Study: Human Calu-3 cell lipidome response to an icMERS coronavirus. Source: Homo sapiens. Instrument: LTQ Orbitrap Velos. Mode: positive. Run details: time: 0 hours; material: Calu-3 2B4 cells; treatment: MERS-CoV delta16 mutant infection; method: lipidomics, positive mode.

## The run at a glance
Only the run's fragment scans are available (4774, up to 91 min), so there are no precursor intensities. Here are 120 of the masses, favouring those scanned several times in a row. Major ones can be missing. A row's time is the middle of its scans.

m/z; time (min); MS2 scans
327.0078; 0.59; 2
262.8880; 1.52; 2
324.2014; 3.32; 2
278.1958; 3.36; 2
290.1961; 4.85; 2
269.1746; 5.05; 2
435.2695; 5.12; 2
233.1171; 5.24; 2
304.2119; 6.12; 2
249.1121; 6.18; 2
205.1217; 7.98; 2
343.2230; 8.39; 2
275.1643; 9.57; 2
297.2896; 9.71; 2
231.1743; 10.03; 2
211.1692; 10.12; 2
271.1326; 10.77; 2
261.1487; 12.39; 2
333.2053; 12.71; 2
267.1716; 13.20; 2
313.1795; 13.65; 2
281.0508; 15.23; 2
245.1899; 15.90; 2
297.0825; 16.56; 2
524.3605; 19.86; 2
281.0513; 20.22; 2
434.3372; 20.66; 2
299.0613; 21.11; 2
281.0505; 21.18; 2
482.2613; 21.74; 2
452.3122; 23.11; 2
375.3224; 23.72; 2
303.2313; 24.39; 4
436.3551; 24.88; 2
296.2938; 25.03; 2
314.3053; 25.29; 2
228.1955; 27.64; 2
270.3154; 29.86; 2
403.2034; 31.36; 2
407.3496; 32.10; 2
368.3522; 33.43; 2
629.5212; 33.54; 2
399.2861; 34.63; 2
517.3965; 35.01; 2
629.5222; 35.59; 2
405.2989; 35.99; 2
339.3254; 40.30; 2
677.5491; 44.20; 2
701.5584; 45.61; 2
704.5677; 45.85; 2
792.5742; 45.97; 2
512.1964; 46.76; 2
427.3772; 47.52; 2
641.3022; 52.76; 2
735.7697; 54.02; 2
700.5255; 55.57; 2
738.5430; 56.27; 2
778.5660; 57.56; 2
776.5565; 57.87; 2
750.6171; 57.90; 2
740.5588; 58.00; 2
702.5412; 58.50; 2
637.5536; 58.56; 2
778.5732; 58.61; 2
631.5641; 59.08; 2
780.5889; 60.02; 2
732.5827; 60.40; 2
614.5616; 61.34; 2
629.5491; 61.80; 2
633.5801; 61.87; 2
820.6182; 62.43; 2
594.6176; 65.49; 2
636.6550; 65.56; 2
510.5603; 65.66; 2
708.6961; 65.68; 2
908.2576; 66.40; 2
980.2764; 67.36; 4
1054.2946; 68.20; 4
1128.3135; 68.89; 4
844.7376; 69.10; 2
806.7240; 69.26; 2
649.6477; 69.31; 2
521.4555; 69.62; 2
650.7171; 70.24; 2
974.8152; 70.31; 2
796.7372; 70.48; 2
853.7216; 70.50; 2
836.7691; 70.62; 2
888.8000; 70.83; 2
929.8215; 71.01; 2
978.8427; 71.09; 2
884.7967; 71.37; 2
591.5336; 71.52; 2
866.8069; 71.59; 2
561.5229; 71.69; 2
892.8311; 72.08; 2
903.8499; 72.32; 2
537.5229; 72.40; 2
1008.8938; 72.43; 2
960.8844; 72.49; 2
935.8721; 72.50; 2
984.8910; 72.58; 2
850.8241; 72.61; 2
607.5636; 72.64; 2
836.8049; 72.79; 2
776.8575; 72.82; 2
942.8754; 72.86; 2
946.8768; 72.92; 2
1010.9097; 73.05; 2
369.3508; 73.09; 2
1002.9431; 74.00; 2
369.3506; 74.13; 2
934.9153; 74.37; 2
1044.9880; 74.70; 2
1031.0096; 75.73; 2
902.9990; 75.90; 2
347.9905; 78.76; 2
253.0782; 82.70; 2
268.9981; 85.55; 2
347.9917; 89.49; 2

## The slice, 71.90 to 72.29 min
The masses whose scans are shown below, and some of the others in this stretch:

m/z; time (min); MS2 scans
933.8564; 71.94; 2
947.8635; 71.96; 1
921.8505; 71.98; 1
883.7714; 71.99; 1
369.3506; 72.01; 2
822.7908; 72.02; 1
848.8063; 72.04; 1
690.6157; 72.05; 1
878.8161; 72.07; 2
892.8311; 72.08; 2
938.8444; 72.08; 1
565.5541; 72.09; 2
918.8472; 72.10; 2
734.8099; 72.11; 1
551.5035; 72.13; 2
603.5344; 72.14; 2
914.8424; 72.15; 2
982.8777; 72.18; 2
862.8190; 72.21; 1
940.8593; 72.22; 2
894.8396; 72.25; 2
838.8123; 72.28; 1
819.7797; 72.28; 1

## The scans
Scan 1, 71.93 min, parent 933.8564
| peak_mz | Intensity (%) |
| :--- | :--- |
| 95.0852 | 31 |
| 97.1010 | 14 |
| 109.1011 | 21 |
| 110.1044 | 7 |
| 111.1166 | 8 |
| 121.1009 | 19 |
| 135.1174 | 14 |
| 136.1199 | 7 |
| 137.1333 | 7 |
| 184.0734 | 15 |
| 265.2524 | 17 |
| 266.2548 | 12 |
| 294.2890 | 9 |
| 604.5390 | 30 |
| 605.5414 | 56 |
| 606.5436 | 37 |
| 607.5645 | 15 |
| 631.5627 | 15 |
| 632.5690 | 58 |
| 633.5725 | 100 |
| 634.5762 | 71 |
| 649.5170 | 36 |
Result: Ion formula probably C58H113N2O6+. This scan alone may not settle the call. Estimated probability 0.77.
Annotated peaks: 634.5762 C40H76NO4+; 631.5627 C36H75N2O6+; 607.5645 C39H75O4+; 606.5436 C38H72NO4+; 265.2524 C18H33O+; 137.1333 C10H17+; 135.1174 C10H15+; 121.1009 C9H13+; 111.1166 C8H15+; 109.1011 C8H13+; 97.1010 C7H13+; 95.0852 C7H11+

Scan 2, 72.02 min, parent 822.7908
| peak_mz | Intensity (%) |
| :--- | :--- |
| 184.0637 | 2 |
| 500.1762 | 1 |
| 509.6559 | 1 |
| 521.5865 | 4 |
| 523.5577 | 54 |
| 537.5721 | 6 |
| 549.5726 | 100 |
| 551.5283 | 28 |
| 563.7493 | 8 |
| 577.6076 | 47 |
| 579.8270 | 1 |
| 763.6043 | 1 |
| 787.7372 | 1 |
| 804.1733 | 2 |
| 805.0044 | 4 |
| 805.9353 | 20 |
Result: Ion formula probably C52H104NO5+. This scan alone may not settle the call.

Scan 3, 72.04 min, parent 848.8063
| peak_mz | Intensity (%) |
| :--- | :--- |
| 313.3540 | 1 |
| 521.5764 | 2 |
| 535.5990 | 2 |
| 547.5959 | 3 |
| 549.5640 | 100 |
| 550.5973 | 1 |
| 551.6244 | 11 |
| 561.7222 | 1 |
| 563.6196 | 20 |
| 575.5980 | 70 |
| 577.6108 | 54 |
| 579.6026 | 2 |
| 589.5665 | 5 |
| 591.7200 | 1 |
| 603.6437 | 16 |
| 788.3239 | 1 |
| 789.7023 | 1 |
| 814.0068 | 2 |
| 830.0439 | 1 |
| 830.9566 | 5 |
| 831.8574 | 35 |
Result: Ion formula probably C54H106NO5+. This scan alone may not settle the call.

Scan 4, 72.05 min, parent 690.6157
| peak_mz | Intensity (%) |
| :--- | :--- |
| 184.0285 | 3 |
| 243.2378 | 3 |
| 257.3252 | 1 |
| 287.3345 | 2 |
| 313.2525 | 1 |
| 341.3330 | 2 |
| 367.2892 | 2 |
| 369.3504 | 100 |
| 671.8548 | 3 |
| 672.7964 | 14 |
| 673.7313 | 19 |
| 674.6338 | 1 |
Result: [M+NH4]+ of CE 20:4, C47H76O2 (rule-based lipid annotation).
Annotated peaks: 369.3504 C27H45+

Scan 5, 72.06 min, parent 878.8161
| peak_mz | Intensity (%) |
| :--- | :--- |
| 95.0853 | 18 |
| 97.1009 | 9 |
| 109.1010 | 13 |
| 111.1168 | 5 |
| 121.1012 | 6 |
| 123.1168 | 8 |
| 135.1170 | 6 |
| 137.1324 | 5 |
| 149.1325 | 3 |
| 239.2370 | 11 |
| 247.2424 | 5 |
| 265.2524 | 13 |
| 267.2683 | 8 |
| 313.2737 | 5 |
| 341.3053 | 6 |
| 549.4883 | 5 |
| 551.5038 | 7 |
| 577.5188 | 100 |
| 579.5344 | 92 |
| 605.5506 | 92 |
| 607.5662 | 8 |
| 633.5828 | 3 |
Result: triacylglycerol; TG 52:1; C55H104O6; [M+NH4]+.
Annotated peaks: 607.5662 C39H75O4+; 605.5506 C39H73O4+; 579.5344 C37H71O4+; 577.5188 C37H69O4+; 551.5038 C35H67O4+; 549.4883 C35H65O4+; 341.3053 C21H41O3+; 313.2737 C19H37O3+; 267.2683 C18H35O+; 265.2524 C18H33O+; 247.2424 C18H31+; 239.2370 C16H31O+; 137.1324 C10H17+; 135.1170 C10H15+; 123.1168 C9H15+; 121.1012 C9H13+; 111.1168 C8H15+; 109.1010 C8H13+; 97.1009 C7H13+; 95.0853 C7H11+

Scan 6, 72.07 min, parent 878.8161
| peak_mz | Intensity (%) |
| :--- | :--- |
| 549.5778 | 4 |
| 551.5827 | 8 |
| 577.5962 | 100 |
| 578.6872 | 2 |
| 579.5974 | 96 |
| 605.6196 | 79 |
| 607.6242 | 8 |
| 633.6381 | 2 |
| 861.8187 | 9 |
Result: Ion formula probably C55H108NO6+.

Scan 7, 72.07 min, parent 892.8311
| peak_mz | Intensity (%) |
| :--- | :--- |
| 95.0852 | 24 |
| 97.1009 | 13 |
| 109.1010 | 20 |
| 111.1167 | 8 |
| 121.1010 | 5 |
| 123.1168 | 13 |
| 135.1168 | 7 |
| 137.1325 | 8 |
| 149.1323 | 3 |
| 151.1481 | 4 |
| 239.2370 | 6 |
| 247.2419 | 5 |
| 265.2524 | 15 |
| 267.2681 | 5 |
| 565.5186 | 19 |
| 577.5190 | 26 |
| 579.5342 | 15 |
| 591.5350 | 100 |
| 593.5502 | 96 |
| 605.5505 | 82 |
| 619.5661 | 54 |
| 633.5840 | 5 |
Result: [M+NH4]+ of TG 53:1, C56H106O6 (rule-based lipid annotation).
Annotated peaks: 619.5661 C40H75O4+; 605.5505 C39H73O4+; 593.5502 C38H73O4+; 591.5350 C38H71O4+; 579.5342 C37H71O4+; 577.5190 C37H69O4+; 565.5186 C36H69O4+; 267.2681 C18H35O+; 265.2524 C18H33O+; 247.2419 C18H31+; 239.2370 C16H31O+; 151.1481 C11H19+; 137.1325 C10H17+; 135.1168 C10H15+; 123.1168 C9H15+; 121.1010 C9H13+; 111.1167 C8H15+; 109.1010 C8H13+; 97.1009 C7H13+; 95.0852 C7H11+

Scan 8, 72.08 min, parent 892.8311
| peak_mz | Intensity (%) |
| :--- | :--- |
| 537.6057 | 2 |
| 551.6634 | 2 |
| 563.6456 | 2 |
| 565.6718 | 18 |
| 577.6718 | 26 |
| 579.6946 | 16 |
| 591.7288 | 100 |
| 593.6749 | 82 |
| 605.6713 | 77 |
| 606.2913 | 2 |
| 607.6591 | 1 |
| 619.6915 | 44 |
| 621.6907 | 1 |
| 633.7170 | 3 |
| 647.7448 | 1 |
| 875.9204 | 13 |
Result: Ion formula probably C56H110NO6+. This scan alone may not settle the call.

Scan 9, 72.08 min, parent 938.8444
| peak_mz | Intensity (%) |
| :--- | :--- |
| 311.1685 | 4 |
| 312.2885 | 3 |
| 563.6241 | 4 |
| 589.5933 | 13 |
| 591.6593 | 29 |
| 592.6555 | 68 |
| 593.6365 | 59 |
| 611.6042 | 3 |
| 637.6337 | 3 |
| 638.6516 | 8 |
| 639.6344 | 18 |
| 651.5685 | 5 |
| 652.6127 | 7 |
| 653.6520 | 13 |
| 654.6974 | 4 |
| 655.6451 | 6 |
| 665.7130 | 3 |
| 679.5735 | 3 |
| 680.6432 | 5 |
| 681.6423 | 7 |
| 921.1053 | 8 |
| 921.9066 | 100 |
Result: Ion formula probably C61H110NO5+. The selected precursor is its M+2 isotope peak.

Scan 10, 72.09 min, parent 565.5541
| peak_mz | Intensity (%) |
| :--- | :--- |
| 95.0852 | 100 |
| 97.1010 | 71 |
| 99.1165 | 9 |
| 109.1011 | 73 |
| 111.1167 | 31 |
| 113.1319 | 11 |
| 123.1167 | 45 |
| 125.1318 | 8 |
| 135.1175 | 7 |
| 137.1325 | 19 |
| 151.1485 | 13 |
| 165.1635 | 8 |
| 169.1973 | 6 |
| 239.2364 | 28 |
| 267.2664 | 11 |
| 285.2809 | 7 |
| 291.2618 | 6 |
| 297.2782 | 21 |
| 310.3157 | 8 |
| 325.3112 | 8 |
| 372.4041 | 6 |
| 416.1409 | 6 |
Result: Formula candidates: C37H73O3+ 0.85. Top candidate: [M+H]+ of C37H72O3. Under C37H73O3+: peaks explained: 325.3112 C21H41O2+, 297.2782 C19H37O2+, 239.2364 C16H31O+, 165.1635 C12H21+, 151.1485 C11H19+, 137.1325 C10H17+, 135.1175 C10H15+, 125.1318 C9H17+, 123.1167 C9H15+, 113.1319 C8H17+, 111.1167 C8H15+, 109.1011 C8H13+, 99.1165 C7H15+, 97.1010 C7H13+, 95.0852 C7H11+.

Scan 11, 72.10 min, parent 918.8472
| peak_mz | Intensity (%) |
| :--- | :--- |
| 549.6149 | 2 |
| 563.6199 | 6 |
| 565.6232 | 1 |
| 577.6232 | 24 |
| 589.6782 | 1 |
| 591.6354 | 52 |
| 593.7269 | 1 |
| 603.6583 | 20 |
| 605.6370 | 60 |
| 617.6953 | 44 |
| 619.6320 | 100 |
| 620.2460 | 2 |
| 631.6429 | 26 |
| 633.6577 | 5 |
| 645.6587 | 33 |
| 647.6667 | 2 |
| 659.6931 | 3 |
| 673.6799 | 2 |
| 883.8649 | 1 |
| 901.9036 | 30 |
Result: Ion formula probably C58H112NO6+.

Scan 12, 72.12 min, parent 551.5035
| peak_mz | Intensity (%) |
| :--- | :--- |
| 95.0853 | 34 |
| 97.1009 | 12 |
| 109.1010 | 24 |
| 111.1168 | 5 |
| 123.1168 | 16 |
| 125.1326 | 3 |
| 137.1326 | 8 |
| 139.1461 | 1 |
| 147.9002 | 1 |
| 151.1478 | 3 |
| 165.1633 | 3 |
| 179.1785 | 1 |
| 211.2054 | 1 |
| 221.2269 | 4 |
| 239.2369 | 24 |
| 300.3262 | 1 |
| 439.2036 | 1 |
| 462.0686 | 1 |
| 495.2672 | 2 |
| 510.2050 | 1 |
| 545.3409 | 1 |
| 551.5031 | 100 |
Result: Composition C35H67O4+; not identified further. Estimated probability 1.00. Class: Glycerolipids.
Annotated peaks: 551.5031 precursor; 239.2369 C16H31O+; 221.2269 C16H29+; 165.1633 C12H21+; 151.1478 C11H19+; 137.1326 C10H17+; 125.1326 C9H17+; 123.1168 C9H15+; 111.1168 C8H15+; 109.1010 C8H13+; 97.1009 C7H13+; 95.0853 C7H11+

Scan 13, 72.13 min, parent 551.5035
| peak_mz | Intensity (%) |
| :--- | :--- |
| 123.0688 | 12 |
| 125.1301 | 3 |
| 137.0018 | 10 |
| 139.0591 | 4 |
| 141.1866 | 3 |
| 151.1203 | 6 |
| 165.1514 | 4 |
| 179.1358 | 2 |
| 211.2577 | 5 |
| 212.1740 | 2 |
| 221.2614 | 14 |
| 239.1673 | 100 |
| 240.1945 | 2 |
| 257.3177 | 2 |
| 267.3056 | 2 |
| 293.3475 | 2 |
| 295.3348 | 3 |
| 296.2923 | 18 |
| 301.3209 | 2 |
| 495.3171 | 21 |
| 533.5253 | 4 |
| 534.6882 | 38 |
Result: Composition C35H67O4+; not identified further. This scan alone may not settle the call.

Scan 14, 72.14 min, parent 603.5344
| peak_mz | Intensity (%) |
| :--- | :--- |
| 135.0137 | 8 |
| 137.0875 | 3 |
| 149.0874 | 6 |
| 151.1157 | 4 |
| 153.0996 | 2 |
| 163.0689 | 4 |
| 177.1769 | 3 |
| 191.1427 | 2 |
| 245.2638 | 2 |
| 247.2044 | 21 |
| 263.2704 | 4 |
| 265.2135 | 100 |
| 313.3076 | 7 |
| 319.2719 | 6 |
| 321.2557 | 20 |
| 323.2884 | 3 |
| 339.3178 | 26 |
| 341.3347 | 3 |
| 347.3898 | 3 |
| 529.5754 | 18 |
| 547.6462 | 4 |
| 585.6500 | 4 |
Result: Ion formula probably C39H71O4+. Much of the strong signal is not assigned to this ion.

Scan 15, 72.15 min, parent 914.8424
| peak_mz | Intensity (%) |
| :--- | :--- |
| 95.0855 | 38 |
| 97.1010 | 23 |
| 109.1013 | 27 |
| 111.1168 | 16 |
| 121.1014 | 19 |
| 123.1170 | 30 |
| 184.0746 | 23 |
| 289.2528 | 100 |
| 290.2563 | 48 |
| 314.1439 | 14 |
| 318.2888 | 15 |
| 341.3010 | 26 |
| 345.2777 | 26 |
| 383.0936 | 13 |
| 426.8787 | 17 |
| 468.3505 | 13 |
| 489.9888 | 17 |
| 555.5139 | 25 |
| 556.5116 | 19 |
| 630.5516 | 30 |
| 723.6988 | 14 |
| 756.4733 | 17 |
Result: Small ions: 123.1170 C9H15+, 121.1014 C9H13+, 111.1168 C8H15+, 109.1013 C8H13+, 97.1010 C7H13+, 95.0855 C7H11+.

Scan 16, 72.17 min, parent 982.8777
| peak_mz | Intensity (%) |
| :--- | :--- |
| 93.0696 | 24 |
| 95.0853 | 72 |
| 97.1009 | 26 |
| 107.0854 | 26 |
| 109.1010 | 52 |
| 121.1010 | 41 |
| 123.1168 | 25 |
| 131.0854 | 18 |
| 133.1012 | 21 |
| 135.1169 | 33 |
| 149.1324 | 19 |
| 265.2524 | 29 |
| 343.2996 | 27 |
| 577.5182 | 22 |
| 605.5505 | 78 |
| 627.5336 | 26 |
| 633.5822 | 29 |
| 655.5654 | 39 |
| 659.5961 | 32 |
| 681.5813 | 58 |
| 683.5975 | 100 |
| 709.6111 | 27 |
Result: [M+NH4]+ of TG 60:5, C63H112O6 (rule-based lipid annotation).
Annotated peaks: 709.6111 C47H81O4+; 683.5975 C45H79O4+; 681.5813 C45H77O4+; 659.5961 C43H79O4+; 655.5654 C43H75O4+; 633.5822 C41H77O4+; 627.5336 C41H71O4+; 605.5505 C39H73O4+; 577.5182 C37H69O4+; 343.2996 C24H39O+; 265.2524 C18H33O+; 149.1324 C11H17+; 135.1169 C10H15+; 133.1012 C10H13+; 131.0854 C10H11+; 123.1168 C9H15+; 121.1010 C9H13+; 109.1010 C8H13+; 107.0854 C8H11+; 97.1009 C7H13+; 95.0853 C7H11+; 93.0696 C7H9+

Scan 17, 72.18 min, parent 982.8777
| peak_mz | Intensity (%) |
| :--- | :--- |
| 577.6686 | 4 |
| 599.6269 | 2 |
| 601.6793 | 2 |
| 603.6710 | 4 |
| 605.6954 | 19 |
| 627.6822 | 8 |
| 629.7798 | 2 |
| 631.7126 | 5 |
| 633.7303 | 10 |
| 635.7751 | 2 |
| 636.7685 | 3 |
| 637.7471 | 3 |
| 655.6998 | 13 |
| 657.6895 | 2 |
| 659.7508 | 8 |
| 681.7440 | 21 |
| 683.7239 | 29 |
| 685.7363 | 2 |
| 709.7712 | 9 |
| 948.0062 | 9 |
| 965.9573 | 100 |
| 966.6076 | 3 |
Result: Ion formula probably C63H116NO6+. This scan alone may not settle the call. Much of the strong signal is not assigned to this ion.

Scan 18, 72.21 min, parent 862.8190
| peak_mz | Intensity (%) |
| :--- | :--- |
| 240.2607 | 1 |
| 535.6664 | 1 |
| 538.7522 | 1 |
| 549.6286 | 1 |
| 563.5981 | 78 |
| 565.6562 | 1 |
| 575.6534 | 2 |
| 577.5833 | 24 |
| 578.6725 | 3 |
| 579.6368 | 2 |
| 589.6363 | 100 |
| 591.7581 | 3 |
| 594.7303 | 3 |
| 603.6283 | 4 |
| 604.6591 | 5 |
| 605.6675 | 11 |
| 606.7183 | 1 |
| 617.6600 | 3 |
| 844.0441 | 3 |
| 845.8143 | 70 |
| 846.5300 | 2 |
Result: Ion formula probably C55H108NO5+. This scan alone may not settle the call.

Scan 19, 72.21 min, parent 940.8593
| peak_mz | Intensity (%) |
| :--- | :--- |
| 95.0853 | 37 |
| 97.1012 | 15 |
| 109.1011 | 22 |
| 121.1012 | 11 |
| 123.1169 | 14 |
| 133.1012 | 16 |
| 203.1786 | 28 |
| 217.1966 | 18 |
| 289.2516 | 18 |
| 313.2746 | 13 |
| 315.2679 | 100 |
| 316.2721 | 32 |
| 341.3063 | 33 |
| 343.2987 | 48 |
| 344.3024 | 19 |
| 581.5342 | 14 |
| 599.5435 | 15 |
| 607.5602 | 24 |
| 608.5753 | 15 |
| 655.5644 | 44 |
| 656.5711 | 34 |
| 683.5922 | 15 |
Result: Small ions: 133.1012 C10H13+, 123.1169 C9H15+, 121.1012 C9H13+, 109.1011 C8H13+, 97.1012 C7H13+, 95.0853 C7H11+.

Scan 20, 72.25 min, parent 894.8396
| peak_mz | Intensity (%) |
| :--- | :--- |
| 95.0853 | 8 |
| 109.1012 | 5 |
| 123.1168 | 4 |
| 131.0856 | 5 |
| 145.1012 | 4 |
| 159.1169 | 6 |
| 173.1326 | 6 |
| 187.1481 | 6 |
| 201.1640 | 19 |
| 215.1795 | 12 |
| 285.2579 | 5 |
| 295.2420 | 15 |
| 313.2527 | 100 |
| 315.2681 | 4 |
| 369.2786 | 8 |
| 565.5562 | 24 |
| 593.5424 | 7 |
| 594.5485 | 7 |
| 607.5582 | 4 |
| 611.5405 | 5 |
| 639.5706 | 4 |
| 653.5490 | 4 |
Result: Ion formula probably C56H110NO6+.

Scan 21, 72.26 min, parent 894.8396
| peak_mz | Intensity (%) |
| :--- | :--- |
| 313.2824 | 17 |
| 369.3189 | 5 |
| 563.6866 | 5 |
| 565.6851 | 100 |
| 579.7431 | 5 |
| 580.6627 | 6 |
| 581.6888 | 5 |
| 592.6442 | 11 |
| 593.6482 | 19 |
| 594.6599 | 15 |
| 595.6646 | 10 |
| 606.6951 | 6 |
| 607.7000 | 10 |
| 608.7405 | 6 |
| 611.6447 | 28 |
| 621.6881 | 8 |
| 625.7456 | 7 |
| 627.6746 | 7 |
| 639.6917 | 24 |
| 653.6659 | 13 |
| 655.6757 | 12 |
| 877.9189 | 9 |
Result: Ion formula probably C56H110NO6+. The selected precursor is its M+2 isotope peak.

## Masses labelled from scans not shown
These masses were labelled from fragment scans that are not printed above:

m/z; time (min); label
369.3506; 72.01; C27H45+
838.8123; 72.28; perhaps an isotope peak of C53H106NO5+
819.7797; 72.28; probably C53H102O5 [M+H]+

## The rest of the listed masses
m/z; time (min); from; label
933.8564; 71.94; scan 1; tentatively C58H113N2O6+
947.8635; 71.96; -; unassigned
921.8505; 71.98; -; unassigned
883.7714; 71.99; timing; probably [M+Na]+ of the molecule that gives 878.8161 (TG 52:1)
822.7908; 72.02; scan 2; tentatively C52H104NO5+
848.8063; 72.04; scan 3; tentatively C54H106NO5+
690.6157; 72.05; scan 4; CE 20:4, C47H76O2 [M+NH4]+
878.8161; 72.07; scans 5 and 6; TG 52:1, C55H104O6 [M+NH4]+
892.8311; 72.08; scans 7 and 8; TG 53:1, C56H106O6 [M+NH4]+
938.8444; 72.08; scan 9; perhaps an isotope peak of C61H110NO5+
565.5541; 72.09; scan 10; unassigned
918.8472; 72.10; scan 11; tentatively C58H112NO6+
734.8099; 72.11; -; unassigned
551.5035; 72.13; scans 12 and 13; C35H67O4+
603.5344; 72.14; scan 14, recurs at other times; tentatively C39H71O4+ (the spectrum may be mixed) (perhaps background, or a peak's tail)
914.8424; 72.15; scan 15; unassigned
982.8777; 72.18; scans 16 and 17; TG 60:5, C63H112O6 [M+NH4]+
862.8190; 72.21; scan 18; tentatively C55H108NO5+
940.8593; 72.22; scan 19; unassigned
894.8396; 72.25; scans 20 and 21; perhaps an isotope peak of C56H110NO6+

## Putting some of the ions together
- At 72.07 min, 2 masses probably come from one molecule, TG 52:1 (C55H104O6): 878.8161 [M+NH4]+ and 883.7714 [M+Na]+.